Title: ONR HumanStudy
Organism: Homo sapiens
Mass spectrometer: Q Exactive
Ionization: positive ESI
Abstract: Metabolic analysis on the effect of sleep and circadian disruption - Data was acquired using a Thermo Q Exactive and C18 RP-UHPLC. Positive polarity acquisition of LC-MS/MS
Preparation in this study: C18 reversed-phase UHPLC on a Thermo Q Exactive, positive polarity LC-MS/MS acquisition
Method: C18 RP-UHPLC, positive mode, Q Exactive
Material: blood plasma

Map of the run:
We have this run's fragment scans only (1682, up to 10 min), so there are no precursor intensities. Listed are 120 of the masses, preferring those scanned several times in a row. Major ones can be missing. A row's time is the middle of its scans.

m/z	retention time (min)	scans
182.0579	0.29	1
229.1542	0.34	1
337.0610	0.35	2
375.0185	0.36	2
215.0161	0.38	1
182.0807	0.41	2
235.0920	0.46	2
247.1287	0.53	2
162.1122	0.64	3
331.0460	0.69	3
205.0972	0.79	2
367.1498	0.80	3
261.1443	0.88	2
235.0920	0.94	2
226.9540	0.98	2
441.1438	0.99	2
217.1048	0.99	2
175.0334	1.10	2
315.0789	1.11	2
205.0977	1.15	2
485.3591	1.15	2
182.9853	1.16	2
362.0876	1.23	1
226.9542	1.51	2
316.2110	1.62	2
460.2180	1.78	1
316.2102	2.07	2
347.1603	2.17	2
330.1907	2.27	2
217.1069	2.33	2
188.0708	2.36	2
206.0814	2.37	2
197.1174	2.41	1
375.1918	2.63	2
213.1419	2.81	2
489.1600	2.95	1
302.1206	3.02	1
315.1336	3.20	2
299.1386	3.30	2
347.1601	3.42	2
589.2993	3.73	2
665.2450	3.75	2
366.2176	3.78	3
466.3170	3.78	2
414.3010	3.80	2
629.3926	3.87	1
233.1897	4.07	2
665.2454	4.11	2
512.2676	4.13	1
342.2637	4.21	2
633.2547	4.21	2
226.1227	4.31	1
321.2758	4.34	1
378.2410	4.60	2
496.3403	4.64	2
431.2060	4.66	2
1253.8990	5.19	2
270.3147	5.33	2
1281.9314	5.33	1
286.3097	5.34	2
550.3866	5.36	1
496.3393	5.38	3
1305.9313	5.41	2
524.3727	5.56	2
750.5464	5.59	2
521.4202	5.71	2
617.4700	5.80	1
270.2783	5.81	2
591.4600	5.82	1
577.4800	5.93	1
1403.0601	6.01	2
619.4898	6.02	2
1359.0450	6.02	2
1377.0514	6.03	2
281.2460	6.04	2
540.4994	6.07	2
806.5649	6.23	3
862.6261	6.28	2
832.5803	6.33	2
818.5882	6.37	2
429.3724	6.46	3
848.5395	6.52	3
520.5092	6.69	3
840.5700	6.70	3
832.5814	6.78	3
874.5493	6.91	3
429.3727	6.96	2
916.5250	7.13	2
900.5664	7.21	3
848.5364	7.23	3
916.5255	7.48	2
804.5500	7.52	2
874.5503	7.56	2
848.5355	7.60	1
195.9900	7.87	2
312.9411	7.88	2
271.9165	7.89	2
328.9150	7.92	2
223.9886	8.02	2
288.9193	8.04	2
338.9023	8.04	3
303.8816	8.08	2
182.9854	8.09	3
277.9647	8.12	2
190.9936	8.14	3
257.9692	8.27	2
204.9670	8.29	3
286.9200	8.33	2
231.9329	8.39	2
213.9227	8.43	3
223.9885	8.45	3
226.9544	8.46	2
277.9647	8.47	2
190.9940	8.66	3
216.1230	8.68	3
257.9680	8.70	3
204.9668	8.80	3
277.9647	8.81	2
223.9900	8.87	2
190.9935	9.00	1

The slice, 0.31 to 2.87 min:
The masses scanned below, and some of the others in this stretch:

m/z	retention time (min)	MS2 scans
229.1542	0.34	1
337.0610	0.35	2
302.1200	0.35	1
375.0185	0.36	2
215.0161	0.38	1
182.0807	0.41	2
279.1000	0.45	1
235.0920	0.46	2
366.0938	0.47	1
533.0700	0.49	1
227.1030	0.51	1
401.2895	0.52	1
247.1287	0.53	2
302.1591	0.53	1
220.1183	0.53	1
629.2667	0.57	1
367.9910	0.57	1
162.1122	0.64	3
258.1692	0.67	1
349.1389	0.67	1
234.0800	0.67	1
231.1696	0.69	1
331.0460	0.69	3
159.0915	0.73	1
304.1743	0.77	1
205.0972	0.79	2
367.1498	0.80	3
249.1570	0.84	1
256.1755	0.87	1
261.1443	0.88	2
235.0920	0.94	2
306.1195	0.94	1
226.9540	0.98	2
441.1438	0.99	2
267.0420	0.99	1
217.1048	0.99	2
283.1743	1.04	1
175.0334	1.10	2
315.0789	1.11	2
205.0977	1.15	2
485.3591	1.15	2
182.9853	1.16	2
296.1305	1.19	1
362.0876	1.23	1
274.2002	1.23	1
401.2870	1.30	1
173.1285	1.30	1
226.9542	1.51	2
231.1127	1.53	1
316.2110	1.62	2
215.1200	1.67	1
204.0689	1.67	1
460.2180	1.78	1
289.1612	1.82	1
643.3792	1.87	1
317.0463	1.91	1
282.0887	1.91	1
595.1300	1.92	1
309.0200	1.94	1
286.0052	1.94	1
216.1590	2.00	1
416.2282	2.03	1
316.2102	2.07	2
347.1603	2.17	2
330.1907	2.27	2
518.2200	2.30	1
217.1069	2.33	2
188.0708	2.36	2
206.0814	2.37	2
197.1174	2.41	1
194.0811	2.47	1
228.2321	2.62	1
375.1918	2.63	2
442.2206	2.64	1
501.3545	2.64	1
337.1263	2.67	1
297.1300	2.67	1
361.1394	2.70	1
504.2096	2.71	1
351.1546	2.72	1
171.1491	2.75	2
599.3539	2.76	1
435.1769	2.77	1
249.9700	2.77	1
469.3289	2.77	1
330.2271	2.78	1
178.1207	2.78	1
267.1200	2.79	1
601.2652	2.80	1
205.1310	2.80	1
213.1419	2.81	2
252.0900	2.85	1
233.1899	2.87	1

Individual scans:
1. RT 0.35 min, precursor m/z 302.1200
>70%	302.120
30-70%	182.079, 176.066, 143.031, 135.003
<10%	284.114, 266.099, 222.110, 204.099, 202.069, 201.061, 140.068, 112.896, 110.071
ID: C11H21NNaO7+; most likely C11H21NO7 as [M+Na]+. No structure assigned. Estimated probability 0.95.
Annotated peaks:
- m/z 140.068 C5H11NNaO2+
- m/z 143.031 C4H8NaO4+
- m/z 182.079 C7H13NNaO3+
- m/z 202.069 C6H13NNaO5+
- m/z 222.110 C10H17NNaO3+ (loss of CH4O4)
- m/z 302.120 C11H21NNaO7+ (precursor)

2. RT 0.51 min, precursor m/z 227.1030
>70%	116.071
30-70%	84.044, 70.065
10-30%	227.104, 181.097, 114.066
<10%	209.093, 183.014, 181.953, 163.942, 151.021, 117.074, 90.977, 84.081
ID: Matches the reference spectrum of PyroGlu-Pro. Formula C10H14N2O4, ion [M+H]+, structure C1CCN(C(=O)C2CCC(=O)N2)C1C(=O)O.
Annotated peaks:
- m/z 70.065 C4H8N+ pyrrolinium (proline/pyrrolidine immonium)
- m/z 84.044 C4H6NO+ from *C1CCC(=O)N1
- m/z 84.081 C5H10N+
- m/z 116.071 C5H10NO2+
- m/z 181.097 C9H13N2O2+ (loss of CH2O2)
- m/z 209.093 C10H13N2O3+ (loss of H2O)
- m/z 227.104 C10H15N2O4+ (precursor)

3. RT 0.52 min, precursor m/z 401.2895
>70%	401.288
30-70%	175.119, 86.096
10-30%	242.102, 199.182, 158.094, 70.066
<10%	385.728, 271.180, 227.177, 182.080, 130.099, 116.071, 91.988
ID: [M+H]+ of C18H36N6O4: isoleucylleucylarginine, CCC(C)C(N)C(=O)NC(CC(C)C)C(=O)NC(CCCN=C(N)N)C(=O)O, or an isomer much like it. Estimated probability 0.94. Likely class: Polypeptides.
Annotated peaks:
- m/z 70.066 C4H8N+
- m/z 86.096 C5H12N+
- m/z 116.071 C5H10NO2+
- m/z 175.119 C6H15N4O2+
- m/z 182.080 C9H12NO3+
- m/z 242.102 C9H14N4O4+•
- m/z 401.288 C18H37N6O4+ (precursor)

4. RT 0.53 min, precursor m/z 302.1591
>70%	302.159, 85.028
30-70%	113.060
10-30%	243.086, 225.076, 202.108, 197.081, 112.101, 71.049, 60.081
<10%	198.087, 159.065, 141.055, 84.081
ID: CAR 7:2;O2, C14H23NO6, [M+H]+; acylcarnitine by its class-specific fragments.
Annotated peaks:
- m/z 60.081 C3H10N+
- m/z 71.049 C4H7O+
- m/z 84.081 C5H10N+
- m/z 85.028 C4H5O2+
- m/z 113.060 C6H9O2+
- m/z 141.055 C7H9O3+
- m/z 159.065 C7H11O4+
- m/z 197.081 C10H13O4+
- m/z 202.108 C9H16NO4+
- m/z 225.076 C11H13O5+
- m/z 243.086 C11H15O6+ (loss of C3H9N)
- m/z 302.159 C14H24NO6+ (precursor)

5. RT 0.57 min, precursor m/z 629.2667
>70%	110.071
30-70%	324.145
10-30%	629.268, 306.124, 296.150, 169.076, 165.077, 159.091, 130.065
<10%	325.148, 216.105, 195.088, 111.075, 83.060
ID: C28H37N8O9+; most likely C28H36N8O9 as [M+H]+. No structure assigned. Estimated probability 0.96.
Possible structures for C28H36N8O9 [M+H]+ (probability):
- CC(NC(=O)C(CO)NC(=O)C(CCC(=O)O)NC(=O)C(Cc1c[nH]c2ccccc12)NC(=O)C(N)Cc1cnc[nH]1)C(=O)O (in silico) 0.18
- something else 0.82
Annotated peaks:
- m/z 83.060 C4H7N2+
- m/z 110.071 C5H8N3+
- m/z 130.065 C9H8N+
- m/z 159.091 C10H11N2+
- m/z 165.077 C7H9N4O+
- m/z 169.076 C11H9N2+
- m/z 195.088 C8H11N4O2+
- m/z 629.268 C28H37N8O9+ (precursor)

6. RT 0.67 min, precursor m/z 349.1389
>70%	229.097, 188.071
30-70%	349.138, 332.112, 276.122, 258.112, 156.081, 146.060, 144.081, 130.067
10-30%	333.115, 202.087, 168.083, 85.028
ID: C17H21N2O6+; most likely C17H20N2O6 as [M+H]+. No structure assigned. Estimated probability 0.84.
Annotated peaks:
- m/z 85.028 C4H5O2+
- m/z 144.081 C10H10N+
- m/z 146.060 C9H8NO+
- m/z 156.081 C11H10N+
- m/z 188.071 C11H10NO2+
- m/z 202.087 C12H12NO2+
- m/z 229.097 C13H13N2O2+
- m/z 258.112 C15H16NO3+ (loss of C2H5NO3)
- m/z 276.122 C15H18NO4+ (loss of C2H3NO2)
- m/z 332.112 C17H18NO6+ (loss of NH3)
- m/z 349.138 C17H21N2O6+ (precursor)

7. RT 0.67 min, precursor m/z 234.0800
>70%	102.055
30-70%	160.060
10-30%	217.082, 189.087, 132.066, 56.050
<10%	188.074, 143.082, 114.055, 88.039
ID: Tentative formulas, best first: C9H16NO4S+ 0.84. The first would be C9H15NO4S as [M+H]+. Under C9H16NO4S+: assigned product ions: 188.074 C8H14NO2S+, 160.060 C6H10NO4+, 132.066 C5H10NO3+, 102.055 C4H8NO2+, 56.050 C3H6N+.

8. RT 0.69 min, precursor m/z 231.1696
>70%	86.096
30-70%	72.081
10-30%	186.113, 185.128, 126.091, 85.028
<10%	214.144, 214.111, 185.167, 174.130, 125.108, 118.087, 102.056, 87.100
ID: C11H23N2O3+; most likely C11H22N2O3 as [M+H]+. No structure assigned. Estimated probability 0.81.
Annotated peaks:
- m/z 72.081 C4H10N+
- m/z 85.028 C4H5O2+
- m/z 86.096 C5H12N+
- m/z 102.056 C4H8NO2+
- m/z 118.087 C5H12NO2+
- m/z 125.108 C7H13N2+
- m/z 126.091 C7H12NO+
- m/z 185.128 C9H17N2O2+ (loss of C2H6O)
- m/z 186.113 C9H16NO3+ (loss of C2H7N)
- m/z 214.144 C11H20NO3+ (loss of NH3)

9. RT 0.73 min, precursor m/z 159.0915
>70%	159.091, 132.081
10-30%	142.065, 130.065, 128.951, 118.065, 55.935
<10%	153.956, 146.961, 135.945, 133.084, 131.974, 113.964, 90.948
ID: The ion is C10H11N2+. Estimated probability 0.96.
Annotated peaks:
- m/z 118.065 C8H8N+ (loss of C2H3N)
- m/z 130.065 C9H8N+ (loss of CH3N)
- m/z 132.081 C9H10N+ (loss of HCN)
- m/z 142.065 C10H8N+ (loss of NH3)
- m/z 159.091 C10H11N2+ (precursor)

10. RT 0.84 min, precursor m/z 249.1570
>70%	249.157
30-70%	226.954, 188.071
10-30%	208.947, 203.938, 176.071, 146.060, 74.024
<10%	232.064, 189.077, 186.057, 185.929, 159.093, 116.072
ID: Best ion formula, uncertain: C12H22N2NaO2+. This ion alone may not settle the call. Some main peaks are unassigned, so the spectrum may be mixed.

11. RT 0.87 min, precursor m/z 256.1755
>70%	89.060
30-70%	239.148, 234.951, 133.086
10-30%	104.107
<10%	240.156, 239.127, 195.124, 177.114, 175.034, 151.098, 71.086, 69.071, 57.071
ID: The ion is C10H26NO6+. Estimated probability 1.00. Likely class: Organooxygen compounds.
Annotated peaks:
- m/z 57.071 C4H9+
- m/z 89.060 C4H9O2+
- m/z 133.086 C6H13O3+
- m/z 239.148 C10H23O6+ (loss of NH3)

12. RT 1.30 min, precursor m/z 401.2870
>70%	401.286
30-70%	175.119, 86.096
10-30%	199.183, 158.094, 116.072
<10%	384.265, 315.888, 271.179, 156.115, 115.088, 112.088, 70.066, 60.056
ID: [M+H]+ of C18H36N6O4: isoleucylleucylarginine, CCC(C)C(N)C(=O)NC(CC(C)C)C(=O)NC(CCCN=C(N)N)C(=O)O, or an isomer much like it. Estimated probability 0.97. Likely class: Polypeptides.
Annotated peaks:
- m/z 70.066 C4H8N+
- m/z 86.096 C5H12N+
- m/z 175.119 C6H15N4O2+
- m/z 401.286 C18H37N6O4+ (precursor)

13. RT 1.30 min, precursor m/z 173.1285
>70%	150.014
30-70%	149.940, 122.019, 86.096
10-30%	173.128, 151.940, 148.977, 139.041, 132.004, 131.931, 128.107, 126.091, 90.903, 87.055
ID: Best ion formula, uncertain: C8H17N2O2+. This spectrum alone may not be enough to confirm it. Some main peaks are unassigned, so the spectrum may be mixed.

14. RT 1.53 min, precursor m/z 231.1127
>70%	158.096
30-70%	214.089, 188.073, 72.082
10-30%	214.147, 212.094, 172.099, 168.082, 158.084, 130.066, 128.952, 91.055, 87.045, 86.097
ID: C13H15N2O2+; most likely C13H14N2O2 as [M+H]+. No structure assigned. Estimated probability 0.80.
Possible structures for C13H14N2O2 [M+H]+ (probability):
- Tetrahydroharman-3-carboxylic acid, CC1NC(C(=O)O)Cc2c1[nH]c1ccccc21 0.24
- something else 0.76
Annotated peaks:
- m/z 72.082 C4H10N+
- m/z 87.045 C4H7O2+
- m/z 91.055 C7H7+
- m/z 130.066 C9H8N+
- m/z 158.084 C10H10N2+•
- m/z 158.096 C11H12N+ (loss of C2H3NO2)
- m/z 172.099 C11H12N2+•
- m/z 212.094 C13H12N2O+•

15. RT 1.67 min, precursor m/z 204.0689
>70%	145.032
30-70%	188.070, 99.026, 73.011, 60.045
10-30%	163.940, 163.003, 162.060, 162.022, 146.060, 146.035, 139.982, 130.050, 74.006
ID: C8H14NO3S+; most likely C8H13NO3S as [M+H]+. No structure assigned. Estimated probability 0.92. Likely class: Carboxylic acids and derivatives.
Possible structures for C8H13NO3S [M+H]+ (probability):
- N-acetyl-S-allylcysteine, C=CCSCC(NC(C)=O)C(=O)O 0.48
- something else 0.52
Annotated peaks:
- m/z 60.045 C2H6NO+
- m/z 73.011 C3H5S+
- m/z 74.006 C2H4NS+
- m/z 99.026 C5H7S+
- m/z 130.050 C5H8NO3+ (loss of C3H6S)
- m/z 145.032 C6H9O2S+ (loss of C2H5NO)
- m/z 162.022 C5H8NO3S+ (loss of C3H6)

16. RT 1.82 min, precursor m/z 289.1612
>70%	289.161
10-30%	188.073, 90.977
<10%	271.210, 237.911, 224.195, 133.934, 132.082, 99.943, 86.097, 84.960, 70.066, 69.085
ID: Small ions: 86.097 C5H12N+, 70.066 C4H8N+.

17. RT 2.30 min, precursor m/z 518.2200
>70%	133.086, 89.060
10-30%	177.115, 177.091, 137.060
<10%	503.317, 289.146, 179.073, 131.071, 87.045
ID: Best ion formula, uncertain: C23H36NO12+. A better scan would help confirm this. Estimated probability 0.68.
Annotated peaks:
- m/z 87.045 C4H7O2+
- m/z 89.060 C4H9O2+
- m/z 133.086 C6H13O3+
- m/z 137.060 C8H9O2+
- m/z 177.091 C11H13O2+
- m/z 177.115 C11H15NO+•

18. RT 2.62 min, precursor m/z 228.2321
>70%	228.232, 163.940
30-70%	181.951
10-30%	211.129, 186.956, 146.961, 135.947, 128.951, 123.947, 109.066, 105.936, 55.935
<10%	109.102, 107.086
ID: Best ion formula, uncertain: C14H30NO+. A better scan would help confirm this. Some main peaks are unassigned, so the spectrum may be mixed.

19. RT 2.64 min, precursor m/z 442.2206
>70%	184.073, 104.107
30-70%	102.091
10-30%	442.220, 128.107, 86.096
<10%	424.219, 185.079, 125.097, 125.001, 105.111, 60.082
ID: Tentatively the lipid LPC 10:1;O2 (C18H36NO9P, [M+H]+). Estimated probability 0.58.
Annotated peaks:
- m/z 60.082 C3H10N+
- m/z 86.096 C5H12N+
- m/z 102.091 C5H12NO+
- m/z 104.107 C5H14NO+
- m/z 128.107 C7H14NO+
- m/z 184.073 C5H15NO4P+
- m/z 442.220 C18H37NO9P+ (precursor)

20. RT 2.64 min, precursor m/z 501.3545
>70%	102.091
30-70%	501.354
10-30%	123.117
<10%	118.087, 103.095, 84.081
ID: Small ions: 123.117 C9H15+, 84.081 C5H10N+. Tentative formulas, best first: C26H49N2O7+ 0.09.

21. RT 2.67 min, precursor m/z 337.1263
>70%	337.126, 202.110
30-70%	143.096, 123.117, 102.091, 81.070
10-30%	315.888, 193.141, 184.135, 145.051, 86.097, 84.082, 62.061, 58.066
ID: Small ions: 123.117 C9H15+, 86.097 C5H12N+, 84.082 C5H10N+, 81.070 C6H9+, 62.061 C2H8NO+, 58.066 C3H8N+.

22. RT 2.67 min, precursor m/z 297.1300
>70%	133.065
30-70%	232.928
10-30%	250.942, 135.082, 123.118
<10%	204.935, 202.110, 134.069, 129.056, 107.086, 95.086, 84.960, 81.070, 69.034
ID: The ion is C13H22NaO6+. This ion alone may not settle the call.

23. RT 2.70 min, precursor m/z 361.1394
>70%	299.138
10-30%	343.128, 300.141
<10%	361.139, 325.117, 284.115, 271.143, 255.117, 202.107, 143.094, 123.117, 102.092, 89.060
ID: The ion is C18H21N2O6+. A better scan would help confirm this. Estimated probability 0.94.
Annotated peaks:
- m/z 89.060 C4H9O2+
- m/z 123.117 C9H15+
- m/z 202.107 C9H16NO4+
- m/z 271.143 C16H19N2O2+ (loss of C2H2O4)
- m/z 299.138 C17H19N2O3+ (loss of CH2O3)
- m/z 325.117 C18H17N2O4+ (loss of 2 H2O)
- m/z 343.128 C18H19N2O5+ (loss of H2O)
- m/z 361.139 C18H21N2O6+ (precursor)

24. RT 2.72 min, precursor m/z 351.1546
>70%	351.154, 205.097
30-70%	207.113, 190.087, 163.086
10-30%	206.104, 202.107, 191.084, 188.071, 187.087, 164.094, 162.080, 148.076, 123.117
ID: Best ion formula, uncertain: C17H23N2O6+. This spectrum alone may not be enough to confirm it. Estimated probability 0.65.
Annotated peaks:
- m/z 123.117 C9H15+
- m/z 148.076 C9H10NO+
- m/z 163.086 C9H11N2O+
- m/z 164.094 C9H12N2O+•
- m/z 187.087 C11H11N2O+
- m/z 188.071 C11H10NO2+
- m/z 190.087 C11H12NO2+
- m/z 191.084 C15H11+
- m/z 202.107 C9H16NO4+
- m/z 205.097 C11H13N2O2+
- m/z 206.104 C11H14N2O2+•
- m/z 207.113 C11H15N2O2+
- m/z 351.154 C17H23N2O6+ (precursor)

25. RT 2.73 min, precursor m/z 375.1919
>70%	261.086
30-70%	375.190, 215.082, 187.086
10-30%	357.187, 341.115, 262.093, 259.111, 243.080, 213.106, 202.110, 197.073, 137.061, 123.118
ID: Best ion formula, uncertain: C20H27N2O5+. A better scan would help confirm this. Estimated probability 0.68.
Possible structures for C20H26N2O5 [M+H]+ (probability):
- CC(C)CC1(C(=O)O)NC(c2ccccc2O)C2C(=O)N(C(C)C)C(=O)C21 0.10
- something else 0.90
Annotated peaks:
- m/z 187.086 C11H11N2O+
- m/z 202.110 C12H14N2O+•
- m/z 215.082 C12H11N2O2+
- m/z 243.080 C18H11O+
- m/z 259.111 C19H15O+
- m/z 261.086 C13H13N2O4+
- m/z 375.190 C20H27N2O5+ (precursor)

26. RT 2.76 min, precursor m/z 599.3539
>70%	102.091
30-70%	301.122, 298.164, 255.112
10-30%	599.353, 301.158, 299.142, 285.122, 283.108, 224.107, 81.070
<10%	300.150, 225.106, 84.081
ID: Small ions: 84.081 C5H10N+, 81.070 C6H9+.

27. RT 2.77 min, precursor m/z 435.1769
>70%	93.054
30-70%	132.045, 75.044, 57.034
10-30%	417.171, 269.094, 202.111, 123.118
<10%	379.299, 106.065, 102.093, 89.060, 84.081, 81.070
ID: Best ion formula, uncertain: C21H27N2O8+. Estimated probability 0.63.
Possible structures for C21H26N2O8 [M+H]+ (probability):
- O=C(Nc1ccc(Cc2ccc(NC(=O)OCC(O)CO)cc2)cc1)OCC(O)CO (in silico) 0.18
- something else 0.82
Annotated peaks:
- m/z 57.034 C3H5O+
- m/z 75.044 C3H7O2+
- m/z 81.070 C6H9+
- m/z 84.081 C5H10N+
- m/z 89.060 C4H9O2+
- m/z 93.054 C3H9O3+
- m/z 106.065 C7H8N+
- m/z 123.118 C9H15+
- m/z 132.045 C8H6NO+
- m/z 202.111 C12H14N2O+•

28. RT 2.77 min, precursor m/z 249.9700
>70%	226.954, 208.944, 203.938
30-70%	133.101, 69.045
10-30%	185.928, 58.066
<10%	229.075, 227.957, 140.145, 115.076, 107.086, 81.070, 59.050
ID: Likely inorganic or metal-containing ion. Estimated probability 0.80.

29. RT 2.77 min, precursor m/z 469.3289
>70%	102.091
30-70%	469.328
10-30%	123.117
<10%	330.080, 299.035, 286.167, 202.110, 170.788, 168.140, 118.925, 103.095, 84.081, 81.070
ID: Best ion formula, uncertain: C25H45N2O6+. Estimated probability 0.52.
Annotated peaks:
- m/z 81.070 C6H9+
- m/z 84.081 C5H10N+
- m/z 102.091 C5H12NO+
- m/z 123.117 C9H15+
- m/z 469.328 C25H45N2O6+ (precursor)

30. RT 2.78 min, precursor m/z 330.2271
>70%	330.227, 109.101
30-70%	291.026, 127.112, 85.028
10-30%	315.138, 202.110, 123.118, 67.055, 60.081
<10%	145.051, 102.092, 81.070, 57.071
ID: C17H32NO5+; most likely C17H31NO5 as [M+H]+. No structure assigned. A better scan would help confirm this. Estimated probability 0.78.
Annotated peaks:
- m/z 57.071 C4H9+
- m/z 60.081 C3H10N+
- m/z 67.055 C5H7+
- m/z 81.070 C6H9+
- m/z 85.028 C4H5O2+
- m/z 102.092 C5H12NO+
- m/z 109.101 C8H13+
- m/z 127.112 C8H15O+
- m/z 330.227 C17H32NO5+ (precursor)

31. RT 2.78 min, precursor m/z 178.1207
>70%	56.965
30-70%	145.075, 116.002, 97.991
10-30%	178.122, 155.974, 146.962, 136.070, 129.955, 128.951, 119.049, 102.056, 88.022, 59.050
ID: Best ion formula, uncertain: C9H17NNaO+. This ion alone may not settle the call. Some main peaks are unassigned, so the spectrum may be mixed.

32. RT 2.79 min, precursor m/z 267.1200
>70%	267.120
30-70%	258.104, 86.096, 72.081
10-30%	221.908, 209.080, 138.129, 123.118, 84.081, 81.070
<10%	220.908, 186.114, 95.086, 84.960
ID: Small ions: 95.086 C7H11+, 86.096 C5H12N+, 81.070 C6H9+, 72.081 C4H10N+.

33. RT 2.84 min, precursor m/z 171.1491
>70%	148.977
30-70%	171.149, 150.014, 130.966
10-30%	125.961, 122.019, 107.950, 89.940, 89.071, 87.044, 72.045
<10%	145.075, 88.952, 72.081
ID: Best ion formula, uncertain: C9H19N2O+. A better scan would help confirm this. Some main peaks are unassigned, so the spectrum may be mixed.

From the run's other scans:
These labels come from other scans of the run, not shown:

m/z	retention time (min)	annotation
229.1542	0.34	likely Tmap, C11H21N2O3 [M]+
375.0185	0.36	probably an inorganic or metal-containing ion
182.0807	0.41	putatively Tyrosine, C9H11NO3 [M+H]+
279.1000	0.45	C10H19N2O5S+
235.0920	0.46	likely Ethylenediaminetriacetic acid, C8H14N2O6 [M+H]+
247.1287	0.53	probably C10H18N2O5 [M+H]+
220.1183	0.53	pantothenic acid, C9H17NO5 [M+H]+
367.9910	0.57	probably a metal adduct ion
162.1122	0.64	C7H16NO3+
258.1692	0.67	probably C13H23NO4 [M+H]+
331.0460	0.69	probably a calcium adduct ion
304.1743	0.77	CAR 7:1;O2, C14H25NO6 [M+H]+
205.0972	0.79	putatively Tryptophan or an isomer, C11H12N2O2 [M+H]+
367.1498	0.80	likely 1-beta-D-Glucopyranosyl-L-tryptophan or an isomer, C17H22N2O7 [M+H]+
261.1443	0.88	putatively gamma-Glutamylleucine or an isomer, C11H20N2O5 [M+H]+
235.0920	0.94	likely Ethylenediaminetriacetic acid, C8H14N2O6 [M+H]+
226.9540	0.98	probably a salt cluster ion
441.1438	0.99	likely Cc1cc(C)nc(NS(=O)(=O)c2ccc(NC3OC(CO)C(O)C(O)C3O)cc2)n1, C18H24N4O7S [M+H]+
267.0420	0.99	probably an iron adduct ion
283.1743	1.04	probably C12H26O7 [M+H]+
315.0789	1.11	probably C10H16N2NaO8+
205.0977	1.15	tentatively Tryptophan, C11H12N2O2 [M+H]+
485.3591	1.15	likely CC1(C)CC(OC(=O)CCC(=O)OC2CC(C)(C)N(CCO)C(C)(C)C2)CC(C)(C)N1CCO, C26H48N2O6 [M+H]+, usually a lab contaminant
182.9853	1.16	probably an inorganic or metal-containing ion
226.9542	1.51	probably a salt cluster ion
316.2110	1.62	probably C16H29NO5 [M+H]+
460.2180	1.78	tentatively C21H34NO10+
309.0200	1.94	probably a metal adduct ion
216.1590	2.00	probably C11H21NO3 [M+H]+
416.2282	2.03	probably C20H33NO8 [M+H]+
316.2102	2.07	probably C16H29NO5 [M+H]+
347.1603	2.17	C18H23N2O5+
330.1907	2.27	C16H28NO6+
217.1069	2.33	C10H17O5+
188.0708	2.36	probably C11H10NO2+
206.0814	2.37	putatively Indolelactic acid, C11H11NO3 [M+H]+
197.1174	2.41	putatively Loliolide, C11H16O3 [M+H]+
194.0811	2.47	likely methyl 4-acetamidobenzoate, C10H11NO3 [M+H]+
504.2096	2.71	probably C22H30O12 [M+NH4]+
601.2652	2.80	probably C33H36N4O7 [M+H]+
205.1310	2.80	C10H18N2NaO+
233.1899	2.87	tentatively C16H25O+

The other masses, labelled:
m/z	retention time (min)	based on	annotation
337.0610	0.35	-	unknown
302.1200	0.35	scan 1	probably C11H21NO7 [M+Na]+
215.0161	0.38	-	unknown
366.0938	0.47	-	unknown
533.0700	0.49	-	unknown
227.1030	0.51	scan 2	putatively PyroGlu-Pro, C10H14N2O4 [M+H]+
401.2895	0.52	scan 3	isoleucylleucylarginine or an isomer, C18H36N6O4 [M+H]+
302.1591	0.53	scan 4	CAR 7:2;O2, C14H23NO6 [M+H]+
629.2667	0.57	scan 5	probably C28H36N8O9 [M+H]+
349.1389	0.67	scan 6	probably C17H20N2O6 [M+H]+
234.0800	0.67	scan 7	unknown
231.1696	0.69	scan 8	probably C11H22N2O3 [M+H]+
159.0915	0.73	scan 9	C10H11N2+
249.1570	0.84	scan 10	tentatively C12H22N2NaO2+ (the spectrum may be mixed)
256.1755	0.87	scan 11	C10H26NO6+
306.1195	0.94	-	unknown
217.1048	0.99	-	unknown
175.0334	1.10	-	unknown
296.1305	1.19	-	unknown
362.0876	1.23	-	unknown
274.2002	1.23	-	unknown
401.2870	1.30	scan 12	isoleucylleucylarginine or an isomer, C18H36N6O4 [M+H]+
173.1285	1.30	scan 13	tentatively C8H17N2O2+ (the spectrum may be mixed)
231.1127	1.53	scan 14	probably C13H14N2O2 [M+H]+
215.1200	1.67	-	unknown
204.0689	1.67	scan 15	probably C8H13NO3S [M+H]+
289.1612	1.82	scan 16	unknown
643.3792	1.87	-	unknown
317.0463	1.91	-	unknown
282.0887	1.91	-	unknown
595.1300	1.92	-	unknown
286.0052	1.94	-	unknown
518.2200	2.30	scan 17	tentatively C23H36NO12+
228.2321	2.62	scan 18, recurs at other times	tentatively C14H30NO+ (the spectrum may be mixed) (perhaps background, or a peak's tail)
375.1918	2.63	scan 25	tentatively C20H27N2O5+
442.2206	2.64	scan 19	tentatively LPC 10:1;O2, C18H36NO9P [M+H]+
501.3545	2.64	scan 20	unknown
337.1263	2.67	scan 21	unknown
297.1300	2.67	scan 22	probably C13H22NaO6+
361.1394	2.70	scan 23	probably C18H21N2O6+
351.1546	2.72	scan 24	tentatively C17H23N2O6+
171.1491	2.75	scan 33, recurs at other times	tentatively C9H19N2O+ (the spectrum may be mixed) (perhaps background, or a peak's tail)
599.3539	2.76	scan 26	unknown
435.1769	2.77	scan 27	tentatively C21H27N2O8+
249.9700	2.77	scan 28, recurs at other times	probably an inorganic or metal-containing ion (perhaps background, or a peak's tail)
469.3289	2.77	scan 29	tentatively C25H45N2O6+
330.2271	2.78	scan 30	probably C17H31NO5 [M+H]+
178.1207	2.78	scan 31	tentatively C9H17NNaO+ (the spectrum may be mixed)
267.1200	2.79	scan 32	unknown
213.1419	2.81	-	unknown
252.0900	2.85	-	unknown